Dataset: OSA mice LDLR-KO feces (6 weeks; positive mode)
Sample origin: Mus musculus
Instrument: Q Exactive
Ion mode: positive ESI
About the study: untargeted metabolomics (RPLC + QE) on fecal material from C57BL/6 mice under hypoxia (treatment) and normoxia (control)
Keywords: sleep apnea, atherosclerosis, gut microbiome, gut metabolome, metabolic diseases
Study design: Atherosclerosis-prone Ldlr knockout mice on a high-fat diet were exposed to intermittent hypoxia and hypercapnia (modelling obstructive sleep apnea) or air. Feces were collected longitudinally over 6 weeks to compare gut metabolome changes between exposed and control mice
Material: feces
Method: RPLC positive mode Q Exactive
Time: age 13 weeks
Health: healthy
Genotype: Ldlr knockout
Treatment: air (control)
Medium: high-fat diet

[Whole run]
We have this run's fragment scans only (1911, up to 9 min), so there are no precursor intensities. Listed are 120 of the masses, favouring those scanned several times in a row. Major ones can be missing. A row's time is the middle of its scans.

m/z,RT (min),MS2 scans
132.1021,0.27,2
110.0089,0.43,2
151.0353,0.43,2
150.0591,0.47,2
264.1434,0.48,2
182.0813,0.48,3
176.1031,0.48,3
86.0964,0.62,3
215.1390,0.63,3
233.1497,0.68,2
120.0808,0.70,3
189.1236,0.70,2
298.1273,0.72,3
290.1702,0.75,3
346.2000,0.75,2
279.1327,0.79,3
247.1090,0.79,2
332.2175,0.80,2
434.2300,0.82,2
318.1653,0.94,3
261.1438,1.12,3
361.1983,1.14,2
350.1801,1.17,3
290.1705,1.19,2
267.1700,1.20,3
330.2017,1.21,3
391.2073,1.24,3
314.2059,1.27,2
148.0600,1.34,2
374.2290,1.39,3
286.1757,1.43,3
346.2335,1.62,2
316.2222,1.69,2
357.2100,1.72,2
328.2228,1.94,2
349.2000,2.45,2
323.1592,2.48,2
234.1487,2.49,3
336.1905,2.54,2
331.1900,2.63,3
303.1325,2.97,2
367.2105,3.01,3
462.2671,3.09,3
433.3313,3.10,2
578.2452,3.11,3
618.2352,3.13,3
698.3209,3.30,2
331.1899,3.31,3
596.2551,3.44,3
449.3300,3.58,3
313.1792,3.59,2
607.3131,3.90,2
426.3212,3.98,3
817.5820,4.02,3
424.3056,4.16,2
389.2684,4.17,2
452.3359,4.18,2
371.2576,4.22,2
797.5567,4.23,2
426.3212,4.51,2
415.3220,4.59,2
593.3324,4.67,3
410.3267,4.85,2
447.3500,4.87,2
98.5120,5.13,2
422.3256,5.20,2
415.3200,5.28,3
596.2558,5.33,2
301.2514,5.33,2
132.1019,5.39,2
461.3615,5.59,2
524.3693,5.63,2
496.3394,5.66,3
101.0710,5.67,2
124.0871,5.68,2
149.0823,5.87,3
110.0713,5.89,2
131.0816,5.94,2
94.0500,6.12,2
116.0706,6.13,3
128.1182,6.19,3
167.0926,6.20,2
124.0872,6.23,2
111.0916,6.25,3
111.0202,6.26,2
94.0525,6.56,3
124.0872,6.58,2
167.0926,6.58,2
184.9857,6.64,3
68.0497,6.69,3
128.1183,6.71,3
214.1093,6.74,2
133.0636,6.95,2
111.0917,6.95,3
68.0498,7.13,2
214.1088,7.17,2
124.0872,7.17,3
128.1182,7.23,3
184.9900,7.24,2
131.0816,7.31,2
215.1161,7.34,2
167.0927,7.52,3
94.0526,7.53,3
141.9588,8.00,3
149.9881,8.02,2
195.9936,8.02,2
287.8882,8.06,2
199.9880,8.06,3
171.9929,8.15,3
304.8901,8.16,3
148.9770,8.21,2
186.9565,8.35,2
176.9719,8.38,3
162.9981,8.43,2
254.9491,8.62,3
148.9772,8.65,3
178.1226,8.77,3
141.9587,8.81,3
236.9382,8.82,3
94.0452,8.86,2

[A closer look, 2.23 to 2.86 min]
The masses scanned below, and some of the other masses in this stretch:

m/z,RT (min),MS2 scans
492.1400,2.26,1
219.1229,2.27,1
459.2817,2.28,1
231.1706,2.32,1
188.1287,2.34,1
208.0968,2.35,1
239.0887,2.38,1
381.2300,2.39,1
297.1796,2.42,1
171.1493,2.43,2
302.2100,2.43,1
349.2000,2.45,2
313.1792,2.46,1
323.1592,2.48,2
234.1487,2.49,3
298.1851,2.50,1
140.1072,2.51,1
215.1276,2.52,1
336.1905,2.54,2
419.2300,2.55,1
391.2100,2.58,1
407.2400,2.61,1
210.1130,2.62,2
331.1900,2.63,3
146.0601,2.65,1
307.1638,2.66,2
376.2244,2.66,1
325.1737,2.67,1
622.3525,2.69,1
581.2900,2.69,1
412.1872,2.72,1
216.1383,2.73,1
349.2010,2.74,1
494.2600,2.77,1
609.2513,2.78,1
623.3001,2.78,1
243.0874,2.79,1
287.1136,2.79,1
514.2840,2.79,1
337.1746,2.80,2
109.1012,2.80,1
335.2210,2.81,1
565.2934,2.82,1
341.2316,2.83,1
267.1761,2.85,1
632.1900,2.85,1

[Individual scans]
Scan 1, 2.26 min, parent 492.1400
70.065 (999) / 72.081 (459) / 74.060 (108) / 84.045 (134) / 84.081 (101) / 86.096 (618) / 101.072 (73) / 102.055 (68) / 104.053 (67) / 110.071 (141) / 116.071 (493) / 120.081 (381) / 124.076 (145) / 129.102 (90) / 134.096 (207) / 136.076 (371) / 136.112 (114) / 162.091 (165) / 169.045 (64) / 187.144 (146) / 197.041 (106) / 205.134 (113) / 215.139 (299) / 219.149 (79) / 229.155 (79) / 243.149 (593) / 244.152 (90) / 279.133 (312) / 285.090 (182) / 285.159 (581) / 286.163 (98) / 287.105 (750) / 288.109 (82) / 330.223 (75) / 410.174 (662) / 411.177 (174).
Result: By mass alone: 136.112 C9H14N+, 134.096 C9H12N+, 120.081 C8H10N+, 116.071 C5H10NO2+, 102.055 C4H8NO2+, 101.072 C4H9N2O+, 86.096 C5H12N+, 84.081 C5H10N+, 84.045 C4H6NO+, 74.060 C3H8NO+, 72.081 C4H10N+, 70.065 C4H8N+.

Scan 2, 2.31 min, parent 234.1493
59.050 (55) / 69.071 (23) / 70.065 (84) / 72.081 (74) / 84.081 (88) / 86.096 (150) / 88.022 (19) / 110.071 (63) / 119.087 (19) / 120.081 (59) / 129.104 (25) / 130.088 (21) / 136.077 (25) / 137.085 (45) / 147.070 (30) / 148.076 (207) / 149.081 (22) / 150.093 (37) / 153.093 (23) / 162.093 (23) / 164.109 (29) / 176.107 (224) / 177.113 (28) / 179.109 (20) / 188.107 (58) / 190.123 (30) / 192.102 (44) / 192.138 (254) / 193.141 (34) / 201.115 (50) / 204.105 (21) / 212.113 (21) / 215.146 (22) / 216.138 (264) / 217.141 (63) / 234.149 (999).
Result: Composition C14H20NO2+; not identified further.
Peak formulas, by exact mass: 234.149 = C14H20NO2+ precursor; 216.138 = C14H18NO+ loss of H2O; 201.115 = C13H15NO+•; 192.138 = C12H18NO+ loss of C2H2O; 192.102 = C11H14NO2+ loss of C3H6; 190.123 = C12H16NO+ loss of C2H4O; 188.107 = C12H14NO+ loss of C2H6O; 176.107 = C11H14NO+ loss of C3H6O; 148.076 = C9H10NO+ loss of C5H10O; 120.081 = C8H10N+; 86.096 = C5H12N+; 84.081 = C5H10N+; 72.081 = C4H10N+; 70.065 = C4H8N+; 69.071 = C5H9+; 59.050 = C3H7O+

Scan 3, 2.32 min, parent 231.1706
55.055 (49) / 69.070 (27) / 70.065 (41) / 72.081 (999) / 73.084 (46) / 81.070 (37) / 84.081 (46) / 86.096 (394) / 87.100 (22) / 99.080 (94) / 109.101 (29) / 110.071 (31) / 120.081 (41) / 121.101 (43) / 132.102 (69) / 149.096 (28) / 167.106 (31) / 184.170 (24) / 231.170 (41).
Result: Composition C11H23N2O3+; not identified further. Likely class: Carboxylic acids and derivatives. This scan alone may not settle the call.
Peak formulas, by exact mass: 231.170 = C11H23N2O3+ precursor; 132.102 = C6H14NO2+ loss of C5H9NO; 121.101 = C9H13+; 120.081 = C8H10N+; 99.080 = C6H11O+; 86.096 = C5H12N+; 84.081 = C5H10N+; 72.081 = C4H10N+; 70.065 = C4H8N+; 55.055 = C4H7+

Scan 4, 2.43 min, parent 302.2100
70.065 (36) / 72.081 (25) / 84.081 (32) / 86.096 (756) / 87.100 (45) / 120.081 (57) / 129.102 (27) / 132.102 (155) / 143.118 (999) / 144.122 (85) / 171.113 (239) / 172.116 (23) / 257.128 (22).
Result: C14H28N3O4+; most likely C14H27N3O4 as [M+H]+. No structure assigned.
Peak formulas, by exact mass: 171.113 = C8H15N2O2+; 143.118 = C7H15N2O+; 132.102 = C6H14NO2+; 120.081 = C8H10N+; 86.096 = C5H12N+
Candidates for C14H27N3O4 [M+H]+, with the chance of each: Gly-Ile-Ile, CCC(C)C(NC(=O)C(NC(=O)CN)C(C)CC)C(=O)O (0.17); Gly-Leu-Ile, CCC(C)C(NC(=O)C(CC(C)C)NC(=O)CN)C(=O)O (0.05); Gly-Ile-Leu, CCC(C)C(NC(=O)CN)C(=O)NC(CC(C)C)C(=O)O (0.04); not listed (0.74)

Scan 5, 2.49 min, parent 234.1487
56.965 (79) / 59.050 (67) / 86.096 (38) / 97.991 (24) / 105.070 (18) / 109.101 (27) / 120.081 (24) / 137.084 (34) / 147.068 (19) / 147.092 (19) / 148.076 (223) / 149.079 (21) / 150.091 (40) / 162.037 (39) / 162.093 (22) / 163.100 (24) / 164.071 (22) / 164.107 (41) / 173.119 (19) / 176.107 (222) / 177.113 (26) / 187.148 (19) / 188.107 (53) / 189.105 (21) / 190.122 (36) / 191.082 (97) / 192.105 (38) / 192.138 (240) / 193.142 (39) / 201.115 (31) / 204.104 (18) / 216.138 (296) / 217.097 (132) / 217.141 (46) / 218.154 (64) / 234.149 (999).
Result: Composition C14H20NO2+; not identified further.
Peak formulas, by exact mass: 234.149 = C14H20NO2+ precursor; 216.138 = C14H18NO+ loss of H2O; 204.104 = C12H14NO2+ loss of C2H6; 201.115 = C13H15NO+•; 192.138 = C12H18NO+ loss of C2H2O; 190.122 = C12H16NO+ loss of C2H4O; 188.107 = C12H14NO+ loss of C2H6O; 176.107 = C11H14NO+ loss of C3H6O; 164.107 = C10H14NO+ loss of C4H6O; 164.071 = C9H10NO2+ loss of C5H10; 150.091 = C9H12NO+ loss of C5H8O; 148.076 = C9H10NO+ loss of C5H10O; 137.084 = C8H11NO+•; 120.081 = C8H10N+; 109.101 = C8H13+; 105.070 = C8H9+; 86.096 = C5H12N+; 59.050 = C3H7O+

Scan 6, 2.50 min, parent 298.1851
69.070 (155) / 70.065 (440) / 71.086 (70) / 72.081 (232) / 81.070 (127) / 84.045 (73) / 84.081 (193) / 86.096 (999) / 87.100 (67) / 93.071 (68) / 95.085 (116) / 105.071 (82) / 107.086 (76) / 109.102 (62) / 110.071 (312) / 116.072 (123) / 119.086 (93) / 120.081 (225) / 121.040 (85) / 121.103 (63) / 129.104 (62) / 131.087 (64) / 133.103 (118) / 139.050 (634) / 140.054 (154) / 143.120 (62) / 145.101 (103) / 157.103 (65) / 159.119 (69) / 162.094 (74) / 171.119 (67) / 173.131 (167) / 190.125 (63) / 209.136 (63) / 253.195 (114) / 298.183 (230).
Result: Ion formula probably C13H24N5O3+. This spectrum alone may not be enough to confirm it.
Peak formulas, by exact mass: 139.050 = C6H7N2O2+; 121.040 = C6H5N2O+; 120.081 = C8H10N+; 119.086 = C9H11+; 110.071 = C5H8N3+; 109.102 = C8H13+; 107.086 = C8H11+; 105.071 = C8H9+; 95.085 = C7H11+; 93.071 = C7H9+; 86.096 = C5H12N+; 84.081 = C5H10N+; 84.045 = C4H6NO+; 81.070 = C6H9+; 72.081 = C4H10N+; 71.086 = C5H11+; 70.065 = C4H8N+; 69.070 = C5H9+

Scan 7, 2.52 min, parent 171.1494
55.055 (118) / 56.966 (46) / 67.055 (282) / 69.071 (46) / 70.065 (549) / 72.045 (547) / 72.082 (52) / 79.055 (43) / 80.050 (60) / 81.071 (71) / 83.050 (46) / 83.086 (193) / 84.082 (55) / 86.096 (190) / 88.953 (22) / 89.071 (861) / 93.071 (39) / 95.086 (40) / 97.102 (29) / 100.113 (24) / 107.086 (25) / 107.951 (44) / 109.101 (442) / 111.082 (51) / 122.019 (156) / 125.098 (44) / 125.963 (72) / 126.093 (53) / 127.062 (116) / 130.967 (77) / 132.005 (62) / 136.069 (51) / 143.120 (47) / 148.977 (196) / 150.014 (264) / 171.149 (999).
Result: C9H19N2O+; most likely C9H18N2O as [M+H]+. No structure assigned.
Peak formulas, by exact mass: 171.149 = C9H19N2O+ precursor; 111.082 = C7H11O+ loss of C2H8N2; 109.101 = C8H13+ loss of CH6N2O; 95.086 = C7H11+ loss of C2H8N2O; 93.071 = C7H9+; 89.071 = C3H9N2O+ loss of C6H10; 86.096 = C5H12N+ loss of C4H7NO; 84.082 = C5H10N+ loss of C4H9NO; 83.086 = C6H11+ loss of C3H8N2O; 83.050 = C5H7O+ loss of C4H12N2; 81.071 = C6H9+ loss of C3H10N2O; 80.050 = C5H6N+; 79.055 = C6H7+; 72.082 = C4H10N+ loss of C5H9NO; 72.045 = C3H6NO+ loss of C6H13N; 70.065 = C4H8N+; 69.071 = C5H9+; 67.055 = C5H7+; 55.055 = C4H7+

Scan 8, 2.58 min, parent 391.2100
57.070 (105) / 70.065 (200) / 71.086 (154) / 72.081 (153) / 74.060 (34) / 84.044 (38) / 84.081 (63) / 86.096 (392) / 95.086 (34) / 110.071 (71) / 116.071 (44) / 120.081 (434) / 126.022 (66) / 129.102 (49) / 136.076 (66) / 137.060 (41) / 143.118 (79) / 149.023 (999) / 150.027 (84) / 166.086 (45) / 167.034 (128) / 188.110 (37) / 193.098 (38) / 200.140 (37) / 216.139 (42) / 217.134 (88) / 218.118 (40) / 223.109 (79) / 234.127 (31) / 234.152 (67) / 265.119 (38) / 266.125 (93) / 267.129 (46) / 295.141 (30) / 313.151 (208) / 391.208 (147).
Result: Ion formula probably C17H31N2O8+. This spectrum alone may not be enough to confirm it.
Peak formulas, by exact mass: 391.208 = C17H31N2O8+ precursor; 313.151 = C15H23NO6+•; 266.125 = C10H20NO7+; 216.139 = C14H18NO+; 167.034 = C8H7O4+; 166.086 = C9H12NO2+; 149.023 = C8H5O3+; 143.118 = C7H15N2O+; 137.060 = C8H9O2+; 136.076 = C8H10NO+; 129.102 = C6H13N2O+; 120.081 = C8H10N+; 116.071 = C5H10NO2+; 86.096 = C5H12N+; 84.081 = C5H10N+; 72.081 = C4H10N+; 71.086 = C5H11+; 70.065 = C4H8N+; 57.070 = C4H9+

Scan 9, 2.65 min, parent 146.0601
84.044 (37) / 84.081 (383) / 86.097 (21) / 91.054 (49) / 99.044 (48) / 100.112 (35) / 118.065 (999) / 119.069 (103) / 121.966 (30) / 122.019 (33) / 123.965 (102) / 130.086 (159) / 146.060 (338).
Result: Composition C9H8NO+; not identified further.
Peak formulas, by exact mass: 146.060 = C9H8NO+ precursor; 118.065 = C8H8N+ loss of CO; 91.054 = C7H7+ loss of C2HNO

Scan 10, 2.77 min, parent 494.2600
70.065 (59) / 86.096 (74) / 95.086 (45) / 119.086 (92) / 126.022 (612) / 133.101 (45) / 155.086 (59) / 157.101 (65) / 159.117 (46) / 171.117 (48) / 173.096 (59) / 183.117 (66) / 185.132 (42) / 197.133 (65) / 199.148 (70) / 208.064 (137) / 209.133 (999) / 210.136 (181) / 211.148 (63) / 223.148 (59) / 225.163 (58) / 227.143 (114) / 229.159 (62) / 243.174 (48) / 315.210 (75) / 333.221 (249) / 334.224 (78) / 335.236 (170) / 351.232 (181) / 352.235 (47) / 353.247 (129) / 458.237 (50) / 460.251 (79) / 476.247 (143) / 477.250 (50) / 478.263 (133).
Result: Composition C26H40NO6S+; not identified further.
Peak formulas, by exact mass: 476.247 = C26H38NO5S+ loss of H2O; 458.237 = C26H36NO4S+ loss of 2 H2O; 353.247 = C24H33O2+; 351.232 = C24H31O2+; 335.236 = C24H31O+; 333.221 = C24H29O+; 315.210 = C24H27+; 243.174 = C17H23O+; 229.159 = C16H21O+; 227.143 = C16H19O+; 225.163 = C17H21+; 223.148 = C17H19+; 211.148 = C16H19+; 209.133 = C16H17+; 208.064 = C7H14NO4S+; 199.148 = C15H19+; 197.133 = C15H17+; 185.132 = C14H17+; 183.117 = C14H15+; 173.096 = C12H13O+; 171.117 = C13H15+; 159.117 = C12H15+; 157.101 = C12H13+; 155.086 = C12H11+; 133.101 = C10H13+; 126.022 = C2H8NO3S+; 119.086 = C9H11+; 95.086 = C7H11+; 86.096 = C5H12N+; 70.065 = C4H8N+
Candidates, with the chance of each: CC(CCC(=O)NCCS(=O)(=O)O)C1CCC2C3C(O)CC4=CC(=O)CCC4(C)C3CC(O)C12C as [M+H-H2O]+ (in silico) (0.12); CC(CCC(=O)NCCS(=O)(=O)O)C1CCC2C3C=CC4=CC(=O)CCC4(C)C3CC(O)C12C as [M+H]+ (in silico) (0.09); not listed (0.79)

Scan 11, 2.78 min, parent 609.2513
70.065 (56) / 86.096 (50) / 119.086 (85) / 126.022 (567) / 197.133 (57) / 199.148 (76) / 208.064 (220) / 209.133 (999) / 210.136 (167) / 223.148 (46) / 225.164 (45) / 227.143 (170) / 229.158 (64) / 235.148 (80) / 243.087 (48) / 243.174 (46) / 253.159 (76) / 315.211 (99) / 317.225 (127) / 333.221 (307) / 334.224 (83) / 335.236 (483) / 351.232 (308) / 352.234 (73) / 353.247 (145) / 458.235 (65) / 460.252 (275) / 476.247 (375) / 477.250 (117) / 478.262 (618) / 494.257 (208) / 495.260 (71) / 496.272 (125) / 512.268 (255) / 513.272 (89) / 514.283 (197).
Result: C26H45N2O10S2+; most likely C26H41NO10S2 as [M+NH4]+. No structure assigned. Likely class: Steroids and steroid derivatives.
Peak formulas, by exact mass: 514.283 = C26H44NO7S+ loss of HNO3S; 512.268 = C26H42NO7S+ loss of H3NO3S; 494.257 = C23H44NO6S2+; 243.174 = C17H23O+; 229.158 = C16H21O+; 227.143 = C16H19O+; 225.164 = C17H21+; 208.064 = C7H14NO4S+; 199.148 = C15H19+; 197.133 = C15H17+; 126.022 = C2H8NO3S+; 119.086 = C9H11+; 86.096 = C5H12N+; 70.065 = C4H8N+

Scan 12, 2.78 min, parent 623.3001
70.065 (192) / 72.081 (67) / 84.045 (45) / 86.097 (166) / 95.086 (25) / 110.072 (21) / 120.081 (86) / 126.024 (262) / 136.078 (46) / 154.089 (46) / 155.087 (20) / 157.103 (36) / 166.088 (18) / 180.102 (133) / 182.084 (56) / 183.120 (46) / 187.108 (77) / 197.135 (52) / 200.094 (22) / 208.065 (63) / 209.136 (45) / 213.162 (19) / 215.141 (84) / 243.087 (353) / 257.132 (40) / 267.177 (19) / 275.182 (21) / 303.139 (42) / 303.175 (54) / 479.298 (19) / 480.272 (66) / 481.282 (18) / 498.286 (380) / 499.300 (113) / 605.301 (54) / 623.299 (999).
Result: By mass alone: 155.087 C12H11+, 120.081 C8H10N+, 95.086 C7H11+, 86.097 C5H12N+, 84.045 C4H6NO+, 72.081 C4H10N+, 70.065 C4H8N+.

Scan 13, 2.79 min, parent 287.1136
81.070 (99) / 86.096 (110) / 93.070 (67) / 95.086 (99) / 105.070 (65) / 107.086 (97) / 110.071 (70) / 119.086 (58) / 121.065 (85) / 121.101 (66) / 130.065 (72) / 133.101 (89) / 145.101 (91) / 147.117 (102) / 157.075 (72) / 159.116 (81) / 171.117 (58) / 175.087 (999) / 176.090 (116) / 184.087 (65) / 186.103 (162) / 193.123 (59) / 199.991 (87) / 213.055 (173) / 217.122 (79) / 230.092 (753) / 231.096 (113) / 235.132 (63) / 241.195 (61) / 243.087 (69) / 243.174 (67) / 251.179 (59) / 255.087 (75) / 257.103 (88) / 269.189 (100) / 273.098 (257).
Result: Ion formula probably C14H15N4O3+.
Peak formulas, by exact mass: 273.098 = C13H13N4O3+ loss of CH2; 257.103 = C13H13N4O2+ loss of CH2O; 255.087 = C13H11N4O2+ loss of CH4O; 243.087 = C12H11N4O2+ loss of C2H4O; 230.092 = C12H12N3O2+ loss of C2H3NO; 186.103 = C11H12N3+; 184.087 = C11H10N3+; 175.087 = C10H11N2O+; 159.116 = C12H15+; 157.075 = C10H9N2+; 147.117 = C11H15+; 145.101 = C11H13+; 133.101 = C10H13+; 130.065 = C9H8N+; 121.065 = C8H9O+; 119.086 = C9H11+; 110.071 = C5H8N3+; 107.086 = C8H11+; 105.070 = C8H9+; 95.086 = C7H11+; 93.070 = C7H9+; 81.070 = C6H9+

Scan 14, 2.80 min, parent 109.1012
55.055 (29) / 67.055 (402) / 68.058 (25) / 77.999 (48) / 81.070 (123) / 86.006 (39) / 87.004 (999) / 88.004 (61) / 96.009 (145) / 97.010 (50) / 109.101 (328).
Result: Composition C8H13+; not identified further. Much of the strong signal is not assigned to this ion.

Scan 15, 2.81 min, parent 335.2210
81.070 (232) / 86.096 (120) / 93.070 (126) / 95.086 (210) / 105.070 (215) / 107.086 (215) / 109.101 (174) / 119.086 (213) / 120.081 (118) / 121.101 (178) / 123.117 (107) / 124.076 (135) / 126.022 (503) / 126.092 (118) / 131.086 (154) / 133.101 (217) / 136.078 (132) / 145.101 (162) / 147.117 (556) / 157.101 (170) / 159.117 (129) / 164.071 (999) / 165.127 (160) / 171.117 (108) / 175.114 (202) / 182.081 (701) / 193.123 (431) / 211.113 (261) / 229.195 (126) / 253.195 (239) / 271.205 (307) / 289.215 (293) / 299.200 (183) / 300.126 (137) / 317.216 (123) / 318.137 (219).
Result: Neutral losses: 2 H2O to 299.200, CH2O2 to 289.215, CH2O2 + H2O to 271.205. By mass alone: 171.117 C13H15+, 159.117 C12H15+, 157.101 C12H13+, 147.117 C11H15+, 145.101 C11H13+, 133.101 C10H13+, 131.086 C10H11+, 123.117 C9H15+, 121.101 C9H13+, 120.081 C8H10N+, 119.086 C9H11+, 109.101 C8H13+, 107.086 C8H11+, 105.070 C8H9+, 95.086 C7H11+, 93.070 C7H9+, 86.096 C5H12N+, 81.070 C6H9+.

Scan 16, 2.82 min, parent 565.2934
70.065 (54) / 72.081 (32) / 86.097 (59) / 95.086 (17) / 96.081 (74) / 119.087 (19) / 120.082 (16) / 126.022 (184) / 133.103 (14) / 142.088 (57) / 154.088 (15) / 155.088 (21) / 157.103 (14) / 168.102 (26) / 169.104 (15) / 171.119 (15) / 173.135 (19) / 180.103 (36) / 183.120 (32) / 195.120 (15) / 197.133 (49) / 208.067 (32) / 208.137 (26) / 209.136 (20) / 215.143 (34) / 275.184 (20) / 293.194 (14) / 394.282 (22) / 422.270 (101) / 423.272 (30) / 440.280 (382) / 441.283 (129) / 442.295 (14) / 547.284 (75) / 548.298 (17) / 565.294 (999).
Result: Candidate ion formulas, none certain: C29H45N2O7S+, score 0.34. Neutral losses: H2O to 547.284. By mass alone: 96.081 C6H10N+, 86.097 C5H12N+, 72.081 C4H10N+, 70.065 C4H8N+.

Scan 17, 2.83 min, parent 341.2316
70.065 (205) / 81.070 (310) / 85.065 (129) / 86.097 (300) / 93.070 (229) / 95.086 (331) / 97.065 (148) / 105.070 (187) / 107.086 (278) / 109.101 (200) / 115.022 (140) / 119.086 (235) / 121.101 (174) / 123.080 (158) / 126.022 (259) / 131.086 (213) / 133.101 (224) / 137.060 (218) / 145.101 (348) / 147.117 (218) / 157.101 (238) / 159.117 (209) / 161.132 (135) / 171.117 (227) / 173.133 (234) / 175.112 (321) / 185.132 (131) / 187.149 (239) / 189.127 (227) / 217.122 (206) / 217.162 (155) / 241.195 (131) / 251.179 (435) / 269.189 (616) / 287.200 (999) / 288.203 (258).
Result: Neutral losses: 3 H2O to 287.200. By mass alone: 173.133 C13H17+, 171.117 C13H15+, 161.132 C12H17+, 159.117 C12H15+, 157.101 C12H13+, 147.117 C11H15+, 145.101 C11H13+, 133.101 C10H13+, 131.086 C10H11+, 121.101 C9H13+, 119.086 C9H11+, 109.101 C8H13+, 107.086 C8H11+, 105.070 C8H9+, 95.086 C7H11+, 93.070 C7H9+, 86.097 C5H12N+, 81.070 C6H9+, 70.065 C4H8N+.

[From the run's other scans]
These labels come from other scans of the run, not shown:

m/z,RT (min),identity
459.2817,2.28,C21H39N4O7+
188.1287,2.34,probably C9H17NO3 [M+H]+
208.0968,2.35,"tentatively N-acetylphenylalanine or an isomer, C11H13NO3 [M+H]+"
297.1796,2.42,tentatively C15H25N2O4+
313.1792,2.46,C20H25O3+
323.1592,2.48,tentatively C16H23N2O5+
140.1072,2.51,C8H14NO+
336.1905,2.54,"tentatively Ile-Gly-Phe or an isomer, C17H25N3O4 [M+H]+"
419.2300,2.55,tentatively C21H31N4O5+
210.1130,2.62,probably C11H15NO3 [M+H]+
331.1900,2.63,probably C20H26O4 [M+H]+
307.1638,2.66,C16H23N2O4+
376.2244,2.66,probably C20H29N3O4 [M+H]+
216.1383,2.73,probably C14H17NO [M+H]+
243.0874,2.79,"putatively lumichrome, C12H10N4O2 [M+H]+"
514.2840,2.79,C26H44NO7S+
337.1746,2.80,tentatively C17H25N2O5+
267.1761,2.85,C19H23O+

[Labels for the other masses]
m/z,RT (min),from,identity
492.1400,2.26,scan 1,unknown
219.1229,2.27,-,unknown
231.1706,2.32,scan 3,probably C11H23N2O3+
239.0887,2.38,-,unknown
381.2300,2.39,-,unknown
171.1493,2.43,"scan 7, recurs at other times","probably C9H18N2O [M+H]+ (perhaps background, or a peak's tail)"
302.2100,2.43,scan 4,probably C14H27N3O4 [M+H]+
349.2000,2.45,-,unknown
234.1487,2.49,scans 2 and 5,C14H20NO2+
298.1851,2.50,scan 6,tentatively C13H24N5O3+
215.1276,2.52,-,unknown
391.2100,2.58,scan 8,tentatively C17H31N2O8+
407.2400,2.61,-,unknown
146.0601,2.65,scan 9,C9H8NO+
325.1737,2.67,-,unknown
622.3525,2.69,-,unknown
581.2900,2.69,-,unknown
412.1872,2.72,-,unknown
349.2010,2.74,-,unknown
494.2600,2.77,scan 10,C26H40NO6S+
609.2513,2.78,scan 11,probably C26H41NO10S2 [M+NH4]+
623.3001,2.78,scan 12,unknown
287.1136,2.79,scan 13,tentatively C14H15N4O3+
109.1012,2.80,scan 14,probably C8H13+ (the spectrum may be mixed)
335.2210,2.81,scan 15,unknown
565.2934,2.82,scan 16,unknown
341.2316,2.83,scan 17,unknown
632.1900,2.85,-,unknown